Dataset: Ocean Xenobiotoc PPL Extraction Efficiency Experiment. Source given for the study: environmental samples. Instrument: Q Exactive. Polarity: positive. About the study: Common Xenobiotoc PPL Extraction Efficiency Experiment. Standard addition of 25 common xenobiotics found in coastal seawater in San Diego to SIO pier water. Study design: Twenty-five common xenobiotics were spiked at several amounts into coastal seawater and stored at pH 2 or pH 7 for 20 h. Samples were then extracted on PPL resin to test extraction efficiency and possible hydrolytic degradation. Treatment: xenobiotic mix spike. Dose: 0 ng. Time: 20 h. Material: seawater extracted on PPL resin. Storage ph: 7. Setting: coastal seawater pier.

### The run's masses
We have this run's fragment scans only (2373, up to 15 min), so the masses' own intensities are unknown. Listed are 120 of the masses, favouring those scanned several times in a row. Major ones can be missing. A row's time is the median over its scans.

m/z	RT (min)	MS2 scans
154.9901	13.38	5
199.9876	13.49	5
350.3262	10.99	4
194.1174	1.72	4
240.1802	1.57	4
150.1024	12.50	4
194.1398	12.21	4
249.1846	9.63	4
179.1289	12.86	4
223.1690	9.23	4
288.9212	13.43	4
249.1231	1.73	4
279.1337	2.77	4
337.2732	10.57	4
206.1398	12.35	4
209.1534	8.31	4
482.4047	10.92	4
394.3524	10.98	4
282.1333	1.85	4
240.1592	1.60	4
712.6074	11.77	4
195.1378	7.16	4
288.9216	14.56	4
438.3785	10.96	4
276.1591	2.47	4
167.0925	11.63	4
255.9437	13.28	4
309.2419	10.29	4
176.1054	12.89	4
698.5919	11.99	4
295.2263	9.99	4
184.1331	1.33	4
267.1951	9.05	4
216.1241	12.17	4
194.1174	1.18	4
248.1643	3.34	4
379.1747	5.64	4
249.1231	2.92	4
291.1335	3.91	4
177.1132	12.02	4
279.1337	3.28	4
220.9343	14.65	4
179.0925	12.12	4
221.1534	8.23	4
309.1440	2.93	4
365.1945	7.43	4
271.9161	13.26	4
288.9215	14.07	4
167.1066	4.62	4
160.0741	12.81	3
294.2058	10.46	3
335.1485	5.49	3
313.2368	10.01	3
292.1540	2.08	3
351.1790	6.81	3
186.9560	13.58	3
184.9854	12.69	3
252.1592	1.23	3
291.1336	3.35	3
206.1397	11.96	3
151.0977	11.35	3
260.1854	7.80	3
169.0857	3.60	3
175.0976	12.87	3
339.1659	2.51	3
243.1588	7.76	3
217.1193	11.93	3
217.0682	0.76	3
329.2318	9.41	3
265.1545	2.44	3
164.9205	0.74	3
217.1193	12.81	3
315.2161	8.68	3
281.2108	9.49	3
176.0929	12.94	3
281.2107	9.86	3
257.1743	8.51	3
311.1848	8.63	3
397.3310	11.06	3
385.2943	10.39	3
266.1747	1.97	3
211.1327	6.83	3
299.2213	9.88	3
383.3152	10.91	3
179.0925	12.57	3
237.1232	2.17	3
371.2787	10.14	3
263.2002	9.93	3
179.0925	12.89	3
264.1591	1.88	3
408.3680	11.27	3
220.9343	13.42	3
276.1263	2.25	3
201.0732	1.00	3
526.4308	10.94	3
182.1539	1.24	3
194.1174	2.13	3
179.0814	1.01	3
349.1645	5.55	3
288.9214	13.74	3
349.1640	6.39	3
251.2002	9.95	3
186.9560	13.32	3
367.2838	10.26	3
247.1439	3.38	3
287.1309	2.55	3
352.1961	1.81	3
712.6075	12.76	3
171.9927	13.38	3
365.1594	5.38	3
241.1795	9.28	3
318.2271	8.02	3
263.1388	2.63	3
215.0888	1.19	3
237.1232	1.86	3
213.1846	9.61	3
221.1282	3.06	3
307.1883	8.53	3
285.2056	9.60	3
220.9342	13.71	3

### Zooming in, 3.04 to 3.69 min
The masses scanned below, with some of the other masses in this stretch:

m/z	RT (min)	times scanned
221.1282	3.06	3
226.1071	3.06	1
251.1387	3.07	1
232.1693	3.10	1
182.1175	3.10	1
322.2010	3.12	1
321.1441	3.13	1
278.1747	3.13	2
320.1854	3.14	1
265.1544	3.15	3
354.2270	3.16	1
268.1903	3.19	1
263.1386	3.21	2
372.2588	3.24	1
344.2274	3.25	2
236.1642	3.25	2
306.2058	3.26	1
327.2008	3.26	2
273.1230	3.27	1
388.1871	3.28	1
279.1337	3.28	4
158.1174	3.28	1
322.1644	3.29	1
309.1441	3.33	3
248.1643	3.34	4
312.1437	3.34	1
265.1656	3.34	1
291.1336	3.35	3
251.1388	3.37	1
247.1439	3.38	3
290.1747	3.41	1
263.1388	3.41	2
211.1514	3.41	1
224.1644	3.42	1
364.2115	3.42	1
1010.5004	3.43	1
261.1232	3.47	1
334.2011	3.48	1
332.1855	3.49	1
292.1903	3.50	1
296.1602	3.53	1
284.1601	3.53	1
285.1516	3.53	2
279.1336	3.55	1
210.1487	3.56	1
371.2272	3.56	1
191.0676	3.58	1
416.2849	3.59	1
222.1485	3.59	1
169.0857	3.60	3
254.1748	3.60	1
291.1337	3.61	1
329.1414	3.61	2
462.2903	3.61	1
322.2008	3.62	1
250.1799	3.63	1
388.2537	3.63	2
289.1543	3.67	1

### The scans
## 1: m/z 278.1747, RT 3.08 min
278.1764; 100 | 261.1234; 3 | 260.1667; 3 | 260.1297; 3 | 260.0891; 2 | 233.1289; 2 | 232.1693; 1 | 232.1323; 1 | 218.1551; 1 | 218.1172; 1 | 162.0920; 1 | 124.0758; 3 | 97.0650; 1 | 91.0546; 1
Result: Composition C16H24NO3+; not identified further. A better scan would help confirm this. Confidence 0.97.
Peaks: 91.0546 C7H7+; 97.0650 C6H9O+; 124.0758 C7H10NO+; 162.0920 C10H12NO+; 218.1172 C13H16NO2+ (loss of C3H8O); 218.1551 C14H20NO+ (loss of C2H4O2); 232.1693 C15H22NO+ (loss of CH2O2); 278.1764 C16H24NO3+ precursor

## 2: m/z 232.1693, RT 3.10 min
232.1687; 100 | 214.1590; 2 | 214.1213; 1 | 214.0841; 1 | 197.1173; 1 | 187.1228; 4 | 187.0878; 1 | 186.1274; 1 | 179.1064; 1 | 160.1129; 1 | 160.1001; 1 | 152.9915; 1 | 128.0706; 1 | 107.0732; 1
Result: Best ion formula, uncertain: C15H22NO+. This spectrum alone may not be enough to confirm it.

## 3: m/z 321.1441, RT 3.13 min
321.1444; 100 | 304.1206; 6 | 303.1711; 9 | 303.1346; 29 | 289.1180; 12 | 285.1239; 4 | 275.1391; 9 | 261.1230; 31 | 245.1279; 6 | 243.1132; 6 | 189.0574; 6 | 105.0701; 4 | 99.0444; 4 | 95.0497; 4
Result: Composition C16H21N2O5+; not identified further. Confidence 1.00.
Peaks: 95.0497 C6H7O+; 99.0444 C5H7O2+; 105.0701 C8H9+; 243.1132 C14H15N2O2+ (loss of C2H6O3); 275.1391 C15H19N2O3+ (loss of CH2O2); 285.1239 C16H17N2O3+ (loss of 2 H2O); 289.1180 C15H17N2O4+ (loss of CH4O); 303.1346 C16H19N2O4+ (loss of H2O); 321.1444 C16H21N2O5+ precursor

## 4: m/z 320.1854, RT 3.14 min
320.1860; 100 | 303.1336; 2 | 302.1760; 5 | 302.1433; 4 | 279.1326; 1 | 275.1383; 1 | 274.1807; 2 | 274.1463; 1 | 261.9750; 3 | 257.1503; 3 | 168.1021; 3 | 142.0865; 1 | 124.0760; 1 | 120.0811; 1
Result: Best ion formula, uncertain: C18H26NO4+. Confidence 0.58.
Peaks: 120.0811 C8H10N+; 124.0760 C7H10NO+; 142.0865 C7H12NO2+; 168.1021 C9H14NO2+; 274.1807 C17H24NO2+ (loss of CH2O2); 302.1760 C18H24NO3+ (loss of H2O); 320.1860 C18H26NO4+ precursor

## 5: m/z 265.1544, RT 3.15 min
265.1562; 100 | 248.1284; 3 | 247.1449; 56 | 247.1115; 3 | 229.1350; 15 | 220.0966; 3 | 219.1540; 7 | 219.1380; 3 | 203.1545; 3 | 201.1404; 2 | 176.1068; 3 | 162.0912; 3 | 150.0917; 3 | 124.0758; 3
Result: Best ion formula, uncertain: C14H21N2O3+. Confidence 0.76.
Peaks: 124.0758 C7H10NO+; 150.0917 C9H12NO+; 162.0912 C10H12NO+; 176.1068 C11H14NO+ (loss of C3H7NO2); 203.1545 C13H19N2+ (loss of CH2O3); 220.0966 C12H14NO3+ (loss of C2H7N); 229.1350 C14H17N2O+ (loss of 2 H2O); 247.1449 C14H19N2O2+ (loss of H2O); 248.1284 C14H18NO3+ (loss of NH3); 265.1562 C14H21N2O3+ precursor

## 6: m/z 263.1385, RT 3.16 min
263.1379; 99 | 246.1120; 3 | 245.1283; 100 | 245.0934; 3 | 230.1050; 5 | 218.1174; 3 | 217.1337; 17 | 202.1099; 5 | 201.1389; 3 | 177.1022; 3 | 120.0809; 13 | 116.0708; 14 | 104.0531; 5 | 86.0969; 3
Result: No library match. Tentative formulas, best first: C14H19N2O3+, score 0.95. The first would be C14H18N2O3 as [M+H]+. Under C14H19N2O3+: fragments: 245.1283 C14H17N2O2+, 217.1337 C13H17N2O+, 120.0809 C8H10N+, 116.0708 C5H10NO2+. Mass differences fit H2O to 245.1283, CH2O2 to 217.1337.

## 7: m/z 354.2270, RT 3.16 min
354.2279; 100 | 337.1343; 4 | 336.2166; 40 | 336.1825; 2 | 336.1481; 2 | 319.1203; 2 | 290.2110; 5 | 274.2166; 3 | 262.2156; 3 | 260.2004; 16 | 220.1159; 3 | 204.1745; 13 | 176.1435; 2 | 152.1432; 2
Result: Ion C19H32NO5+, likely [M+H]+ of C19H31NO5; structure open.

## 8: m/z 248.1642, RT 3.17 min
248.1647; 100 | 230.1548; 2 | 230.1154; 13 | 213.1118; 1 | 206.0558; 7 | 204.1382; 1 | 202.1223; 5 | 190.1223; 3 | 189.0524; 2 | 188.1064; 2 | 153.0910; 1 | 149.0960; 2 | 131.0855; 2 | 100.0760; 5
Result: Composition C15H22NO2+; not identified further.

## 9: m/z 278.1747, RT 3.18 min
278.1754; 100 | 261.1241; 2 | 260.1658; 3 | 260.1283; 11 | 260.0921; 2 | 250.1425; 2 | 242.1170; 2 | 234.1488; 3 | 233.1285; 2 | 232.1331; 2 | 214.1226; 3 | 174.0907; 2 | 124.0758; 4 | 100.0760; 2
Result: Composition C16H24NO3+; not identified further. Confidence 1.00.
Peaks: 100.0760 C5H10NO+; 124.0758 C7H10NO+; 214.1226 C14H16NO+; 232.1331 C14H18NO2+ (loss of C2H6O); 234.1488 C14H20NO2+ (loss of C2H4O); 260.1658 C16H22NO2+ (loss of H2O); 278.1754 C16H24NO3+ precursor

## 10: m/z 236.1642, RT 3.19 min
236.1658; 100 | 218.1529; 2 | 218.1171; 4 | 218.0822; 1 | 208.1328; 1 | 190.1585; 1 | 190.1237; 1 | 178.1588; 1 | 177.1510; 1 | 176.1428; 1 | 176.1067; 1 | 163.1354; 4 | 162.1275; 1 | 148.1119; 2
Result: Composition C14H22NO2+; not identified further. Confidence 0.99.
Peaks: 148.1119 C10H14N+ (loss of C4H8O2); 162.1275 C11H16N+ (loss of C3H6O2); 163.1354 C11H17N+•; 176.1067 C11H14NO+ (loss of C3H8O); 177.1510 C12H19N+•; 178.1588 C12H20N+ (loss of C2H2O2); 190.1237 C12H16NO+ (loss of C2H6O); 208.1328 C12H18NO2+ (loss of C2H4); 236.1658 C14H22NO2+ precursor

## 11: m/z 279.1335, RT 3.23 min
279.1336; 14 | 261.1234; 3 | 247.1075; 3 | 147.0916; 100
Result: [M+H]+ of C14H18N2O4, probably alpha-ribazole, Cc1cc2ncn(C3OC(CO)C(O)C3O)c2cc1C. Confidence 0.81. Class: Nucleoside and nucleotide analogues.
Peaks: 147.0916 C9H11N2+; 279.1336 C14H19N2O4+ precursor
Candidates for C14H18N2O4 [M+H]+, with the chance of each: alpha-ribazole, Cc1cc2ncn(C3OC(CO)C(O)C3O)c2cc1C 0.81; something else 0.19

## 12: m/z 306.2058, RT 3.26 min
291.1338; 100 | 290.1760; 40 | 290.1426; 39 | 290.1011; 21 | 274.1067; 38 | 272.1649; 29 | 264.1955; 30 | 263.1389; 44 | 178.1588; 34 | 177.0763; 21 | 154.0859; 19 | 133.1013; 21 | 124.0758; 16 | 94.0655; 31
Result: Best ion formula, uncertain: C18H28NO3+. A better scan would help confirm this.

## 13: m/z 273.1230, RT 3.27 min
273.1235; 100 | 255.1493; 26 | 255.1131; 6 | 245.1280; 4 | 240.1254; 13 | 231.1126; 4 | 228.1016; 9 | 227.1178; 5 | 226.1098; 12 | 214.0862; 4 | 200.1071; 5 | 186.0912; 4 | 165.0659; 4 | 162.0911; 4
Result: Composition C15H17N2O3+; not identified further. Confidence 0.99.
Peaks: 162.0911 C10H12NO+; 165.0659 C8H9N2O2+; 186.0912 C12H12NO+ (loss of C3H5NO2); 200.1071 C13H14NO+ (loss of C2H3NO2); 214.0862 C13H12NO2+ (loss of C2H5NO); 226.1098 C14H14N2O+•; 227.1178 C14H15N2O+ (loss of CH2O2); 228.1016 C14H14NO2+ (loss of CH3NO); 231.1126 C13H15N2O2+ (loss of C2H2O); 255.1131 C15H15N2O2+ (loss of H2O); 273.1235 C15H17N2O3+ precursor

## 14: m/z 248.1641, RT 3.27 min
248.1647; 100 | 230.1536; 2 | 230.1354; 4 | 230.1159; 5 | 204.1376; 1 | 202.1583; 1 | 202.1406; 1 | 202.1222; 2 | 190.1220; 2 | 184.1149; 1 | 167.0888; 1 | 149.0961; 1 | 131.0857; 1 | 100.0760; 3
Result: Composition C15H22NO2+; not identified further. A better scan would help confirm this.

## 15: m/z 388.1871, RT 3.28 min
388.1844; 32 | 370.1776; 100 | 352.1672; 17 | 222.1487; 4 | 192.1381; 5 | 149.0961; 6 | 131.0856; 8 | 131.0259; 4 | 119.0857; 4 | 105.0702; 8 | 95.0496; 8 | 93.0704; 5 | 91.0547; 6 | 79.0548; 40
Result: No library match. Tentative formulas, best first: C18H31NO6P+, score 0.34. Mass differences fit H2O to 370.1776, 2 H2O to 352.1672. Small ions: 149.0961 C10H13O+, 131.0856 C10H11+, 105.0702 C8H9+, 95.0496 C6H7O+, 93.0704 C7H9+, 91.0547 C7H7+, 79.0548 C6H7+.

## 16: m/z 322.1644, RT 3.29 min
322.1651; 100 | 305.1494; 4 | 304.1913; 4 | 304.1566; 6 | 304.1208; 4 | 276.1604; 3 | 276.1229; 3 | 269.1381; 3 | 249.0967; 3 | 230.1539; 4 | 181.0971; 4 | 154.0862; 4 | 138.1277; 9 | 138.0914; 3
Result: Ion C17H24NO5+, likely [M+H]+ of C17H23NO5; structure open. Confidence 0.72.
Peaks: 138.0914 C8H12NO+; 138.1277 C9H16N+; 154.0862 C8H12NO2+; 230.1539 C15H20NO+ (loss of C2H4O4); 269.1381 C14H21O5+ (loss of C3H3N); 276.1229 C15H18NO4+ (loss of C2H6O); 276.1604 C16H22NO3+ (loss of CH2O2); 322.1651 C17H24NO5+ precursor

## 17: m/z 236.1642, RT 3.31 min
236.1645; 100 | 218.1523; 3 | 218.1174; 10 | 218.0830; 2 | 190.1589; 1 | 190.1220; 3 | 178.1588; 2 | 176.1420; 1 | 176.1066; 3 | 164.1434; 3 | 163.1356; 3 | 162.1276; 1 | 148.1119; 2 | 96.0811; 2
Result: Composition C14H22NO2+; not identified further.

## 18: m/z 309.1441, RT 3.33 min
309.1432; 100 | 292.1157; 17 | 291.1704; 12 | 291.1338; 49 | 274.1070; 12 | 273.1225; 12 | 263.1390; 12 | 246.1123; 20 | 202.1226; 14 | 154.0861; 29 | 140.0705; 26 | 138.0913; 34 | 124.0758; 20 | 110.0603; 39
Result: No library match. Tentative formulas, best first: C15H21N2O5+, score 0.94. The first would be C15H20N2O5 as [M+H]+. Under C15H21N2O5+: peaks explained: 291.1338 C15H19N2O4+, 263.1390 C14H19N2O3+, 246.1123 C14H16NO3+, 202.1226 C13H16NO+, 154.0861 C8H12NO2+, 140.0705 C7H10NO2+, 138.0913 C8H12NO+, 124.0758 C7H10NO+, 110.0603 C6H8NO+. Mass differences fit H2O to 291.1338, H2O + NH3 to 274.1070, CH2O2 to 263.1390.

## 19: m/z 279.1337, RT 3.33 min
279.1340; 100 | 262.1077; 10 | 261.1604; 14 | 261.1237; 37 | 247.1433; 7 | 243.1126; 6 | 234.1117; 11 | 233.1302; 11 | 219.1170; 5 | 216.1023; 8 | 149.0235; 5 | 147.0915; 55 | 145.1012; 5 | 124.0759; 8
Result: Best ion formula, uncertain: C14H19N2O4+. Confidence 0.87.
Peaks: 124.0759 C7H10NO+; 145.1012 C11H13+; 147.0915 C9H11N2+; 149.0235 C8H5O3+; 216.1023 C13H14NO2+ (loss of CH5NO2); 243.1126 C14H15N2O2+ (loss of 2 H2O); 261.1237 C14H17N2O3+ (loss of H2O); 262.1077 C14H16NO4+ (loss of NH3); 279.1340 C14H19N2O4+ precursor
Candidates for C14H18N2O4 [M+H]+, with the chance of each: alpha-ribazole, Cc1cc2ncn(C3OC(CO)C(O)C3O)c2cc1C 0.24; something else 0.76

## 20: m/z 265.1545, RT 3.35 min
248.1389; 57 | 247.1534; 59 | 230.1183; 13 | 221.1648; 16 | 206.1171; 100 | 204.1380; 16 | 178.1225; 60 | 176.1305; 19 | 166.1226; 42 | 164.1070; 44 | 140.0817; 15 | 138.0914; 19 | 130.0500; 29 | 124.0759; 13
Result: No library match. No formula scored well. Mass differences fit H2O + NH3 to 230.1183, CO2 to 221.1648. Small ions: 166.1226 C10H16NO+, 164.1070 C10H14NO+, 138.0914 C8H12NO+, 130.0500 C5H8NO3+, 124.0759 C7H10NO+.

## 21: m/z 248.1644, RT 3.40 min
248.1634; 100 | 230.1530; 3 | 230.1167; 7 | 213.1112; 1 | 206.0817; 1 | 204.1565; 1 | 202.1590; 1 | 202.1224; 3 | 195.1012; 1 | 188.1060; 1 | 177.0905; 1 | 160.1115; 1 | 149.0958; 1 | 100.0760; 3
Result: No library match. No formula scored well. Mass differences fit CH2O2 to 202.1590, C2H6O to 202.1224. Small ions: 100.0760 C5H10NO+.

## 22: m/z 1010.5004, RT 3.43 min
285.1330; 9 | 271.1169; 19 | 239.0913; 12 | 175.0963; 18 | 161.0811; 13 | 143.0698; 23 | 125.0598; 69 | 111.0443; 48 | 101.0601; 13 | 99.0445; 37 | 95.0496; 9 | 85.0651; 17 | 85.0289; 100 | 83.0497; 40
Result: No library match. No formula scored well. Small ions: 161.0811 C7H13O4+, 125.0598 C7H9O2+, 111.0443 C6H7O2+, 101.0601 C5H9O2+, 99.0445 C5H7O2+, 95.0496 C6H7O+, 85.0651 C5H9O+, 85.0289 C4H5O2+, 83.0497 C5H7O+.

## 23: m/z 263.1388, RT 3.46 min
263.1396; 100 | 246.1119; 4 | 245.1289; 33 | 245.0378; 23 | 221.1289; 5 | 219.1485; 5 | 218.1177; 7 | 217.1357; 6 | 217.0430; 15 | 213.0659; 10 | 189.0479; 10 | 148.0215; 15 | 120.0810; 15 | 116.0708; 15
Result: Ion C14H19N2O3+, likely [M+H]+ of C14H18N2O3; structure open.

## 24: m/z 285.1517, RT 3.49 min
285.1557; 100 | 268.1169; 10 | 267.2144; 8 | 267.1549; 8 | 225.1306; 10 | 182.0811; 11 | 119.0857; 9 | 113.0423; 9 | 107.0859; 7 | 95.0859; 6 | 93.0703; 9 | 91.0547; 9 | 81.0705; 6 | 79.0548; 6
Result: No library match. No formula scored well. Mass differences fit C2H4O2 to 225.1306. Small ions: 119.0857 C9H11+, 107.0859 C8H11+, 95.0859 C7H11+, 93.0703 C7H9+, 91.0547 C7H7+, 81.0705 C6H9+, 79.0548 C6H7+. Often a marker: 91.0547 (benzyl or tropylium); isomers are possible.

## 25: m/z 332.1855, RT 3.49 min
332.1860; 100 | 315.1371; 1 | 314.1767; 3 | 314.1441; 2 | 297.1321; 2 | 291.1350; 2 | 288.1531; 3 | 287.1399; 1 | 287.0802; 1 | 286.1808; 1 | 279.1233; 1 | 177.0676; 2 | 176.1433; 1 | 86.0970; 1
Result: Best ion formula, uncertain: C19H26NO4+. Possibly formed in the source. Confidence 0.67.
Peaks: 86.0970 C5H12N+; 176.1433 C12H18N+; 286.1808 C18H24NO2+ (loss of CH2O2); 314.1767 C19H24NO3+ (loss of H2O); 332.1860 C19H26NO4+ precursor

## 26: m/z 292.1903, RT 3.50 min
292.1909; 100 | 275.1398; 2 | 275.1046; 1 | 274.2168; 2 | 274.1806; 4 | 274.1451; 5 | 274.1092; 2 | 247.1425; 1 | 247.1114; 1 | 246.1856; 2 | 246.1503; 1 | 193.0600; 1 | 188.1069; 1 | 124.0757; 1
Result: Ion C17H26NO3+, likely [M+H]+ of C17H25NO3; structure open. Confidence 0.82.
Peaks: 124.0757 C7H10NO+; 188.1069 C12H14NO+; 246.1503 C15H20NO2+ (loss of C2H6O); 246.1856 C16H24NO+ (loss of CH2O2); 274.1806 C17H24NO2+ (loss of H2O); 292.1909 C17H26NO3+ precursor

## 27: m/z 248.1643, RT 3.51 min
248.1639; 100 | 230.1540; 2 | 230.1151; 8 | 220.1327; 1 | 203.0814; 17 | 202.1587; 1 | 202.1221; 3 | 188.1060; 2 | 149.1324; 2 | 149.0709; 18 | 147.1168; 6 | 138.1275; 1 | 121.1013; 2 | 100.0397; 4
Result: Best ion formula, uncertain: C15H22NO2+.

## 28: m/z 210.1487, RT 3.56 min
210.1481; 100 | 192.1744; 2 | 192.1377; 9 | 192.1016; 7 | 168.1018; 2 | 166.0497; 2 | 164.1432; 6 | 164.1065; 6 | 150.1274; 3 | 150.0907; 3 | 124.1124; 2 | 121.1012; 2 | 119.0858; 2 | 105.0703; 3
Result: Composition C12H20NO2+; not identified further. Confidence 1.00.
Peaks: 105.0703 C8H9+; 119.0858 C9H11+ (loss of C3H9NO2); 124.1124 C8H14N+ (loss of C4H6O2); 150.0907 C9H12NO+ (loss of C3H8O); 150.1274 C10H16N+ (loss of C2H4O2); 164.1065 C10H14NO+ (loss of C2H6O); 164.1432 C11H18N+ (loss of CH2O2); 168.1018 C9H14NO2+ (loss of C3H6); 210.1481 C12H20NO2+ precursor

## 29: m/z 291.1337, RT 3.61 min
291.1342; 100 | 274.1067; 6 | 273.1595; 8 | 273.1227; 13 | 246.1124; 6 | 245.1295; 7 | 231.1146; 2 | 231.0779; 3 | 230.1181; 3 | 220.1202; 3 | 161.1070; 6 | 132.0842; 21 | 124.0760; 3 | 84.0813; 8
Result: Composition C15H19N2O4+; not identified further. A better scan would help confirm this.

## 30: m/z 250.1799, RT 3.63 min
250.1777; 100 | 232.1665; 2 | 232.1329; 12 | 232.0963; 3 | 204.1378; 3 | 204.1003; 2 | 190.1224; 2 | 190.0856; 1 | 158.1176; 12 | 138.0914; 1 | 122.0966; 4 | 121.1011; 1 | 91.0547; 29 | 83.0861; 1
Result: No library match. No formula scored well. Small ions: 158.1176 C8H16NO2+, 122.0966 C8H12N+, 91.0547 C7H7+, 83.0861 C6H11+. Often a marker: 91.0547 (benzyl or tropylium); isomers are possible.

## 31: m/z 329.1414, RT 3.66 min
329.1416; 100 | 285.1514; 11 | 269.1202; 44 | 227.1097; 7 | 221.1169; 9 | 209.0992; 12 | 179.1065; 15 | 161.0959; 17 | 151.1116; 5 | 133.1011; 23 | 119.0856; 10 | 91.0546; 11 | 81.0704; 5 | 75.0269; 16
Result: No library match. No formula scored well. Mass differences fit C2H4O2 to 269.1202. Small ions: 119.0856 C9H11+, 91.0546 C7H7+, 81.0704 C6H9+. Often a marker: 91.0546 (benzyl or tropylium); isomers are possible.

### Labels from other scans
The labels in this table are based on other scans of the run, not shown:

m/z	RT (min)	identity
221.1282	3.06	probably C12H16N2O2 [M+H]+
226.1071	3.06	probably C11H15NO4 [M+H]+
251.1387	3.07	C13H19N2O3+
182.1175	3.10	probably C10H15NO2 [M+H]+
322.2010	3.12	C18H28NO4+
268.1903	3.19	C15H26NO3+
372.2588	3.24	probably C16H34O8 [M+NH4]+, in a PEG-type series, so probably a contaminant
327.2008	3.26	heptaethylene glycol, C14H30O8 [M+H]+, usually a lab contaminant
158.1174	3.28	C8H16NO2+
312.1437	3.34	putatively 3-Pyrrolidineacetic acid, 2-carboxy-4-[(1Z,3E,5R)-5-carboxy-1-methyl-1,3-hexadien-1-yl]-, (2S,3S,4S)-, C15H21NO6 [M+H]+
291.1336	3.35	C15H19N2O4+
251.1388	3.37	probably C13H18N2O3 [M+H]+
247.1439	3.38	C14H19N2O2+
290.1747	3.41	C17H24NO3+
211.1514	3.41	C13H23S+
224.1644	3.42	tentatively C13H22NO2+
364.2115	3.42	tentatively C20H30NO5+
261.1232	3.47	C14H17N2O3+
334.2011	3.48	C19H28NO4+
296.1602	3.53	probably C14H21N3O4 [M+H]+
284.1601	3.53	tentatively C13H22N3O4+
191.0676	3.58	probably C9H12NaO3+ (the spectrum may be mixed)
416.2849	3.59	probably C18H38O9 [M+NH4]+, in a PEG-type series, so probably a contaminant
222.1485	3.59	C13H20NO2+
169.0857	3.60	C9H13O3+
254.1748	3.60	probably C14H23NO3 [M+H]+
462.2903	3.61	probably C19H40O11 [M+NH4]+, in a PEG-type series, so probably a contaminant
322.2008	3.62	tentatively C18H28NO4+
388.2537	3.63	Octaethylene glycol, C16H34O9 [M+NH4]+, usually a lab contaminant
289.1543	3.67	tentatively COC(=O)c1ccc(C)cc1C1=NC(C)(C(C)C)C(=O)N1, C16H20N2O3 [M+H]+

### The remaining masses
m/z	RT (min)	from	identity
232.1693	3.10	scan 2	tentatively C15H22NO+
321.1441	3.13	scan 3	C16H21N2O5+
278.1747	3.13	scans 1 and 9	probably C16H24NO3+
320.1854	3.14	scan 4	tentatively C18H26NO4+
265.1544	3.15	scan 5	tentatively C14H21N2O3+
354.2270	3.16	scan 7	probably C19H31NO5 [M+H]+
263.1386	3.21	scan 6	unassigned
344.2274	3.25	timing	probably [M+NH4]+ of the molecule that gives 327.2008 (heptaethylene glycol), usually a lab contaminant
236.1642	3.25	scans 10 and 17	C14H22NO2+
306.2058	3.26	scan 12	tentatively C18H28NO3+
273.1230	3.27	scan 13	C15H17N2O3+
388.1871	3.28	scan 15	unassigned
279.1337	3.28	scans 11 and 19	likely alpha-ribazole, C14H18N2O4 [M+H]+
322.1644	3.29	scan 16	probably C17H23NO5 [M+H]+
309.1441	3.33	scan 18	unassigned
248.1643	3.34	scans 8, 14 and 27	probably C15H22NO2+
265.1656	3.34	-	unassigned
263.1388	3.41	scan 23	probably C14H18N2O3 [M+H]+
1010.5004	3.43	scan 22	unassigned
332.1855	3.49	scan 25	tentatively C19H26NO4+
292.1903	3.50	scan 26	probably C17H25NO3 [M+H]+
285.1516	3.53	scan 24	unassigned
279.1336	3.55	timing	probably [M+H-NH3]+ of the molecule that gives 296.1602 (C14H21N3O4)
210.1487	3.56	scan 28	C12H20NO2+
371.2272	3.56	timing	probably [M+H]+ of the molecule that gives 388.2537 (Octaethylene glycol), usually a lab contaminant
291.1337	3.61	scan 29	probably C15H19N2O4+
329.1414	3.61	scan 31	unassigned
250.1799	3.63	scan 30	unassigned

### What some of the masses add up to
- At 3.26 min, 2 masses probably come from one molecule, heptaethylene glycol (C14H30O8), usually a lab contaminant: 327.2008 [M+H]+ and 344.2274 [M+NH4]+.
- At 3.53 min, 2 masses probably come from one molecule, C14H21N3O4: 296.1602 [M+H]+ and 279.1336 [M+H-NH3]+.
- At 3.63 min, 2 masses probably come from one molecule, Octaethylene glycol (C16H34O9), usually a lab contaminant: 388.2537 [M+NH4]+ and 371.2272 [M+H]+.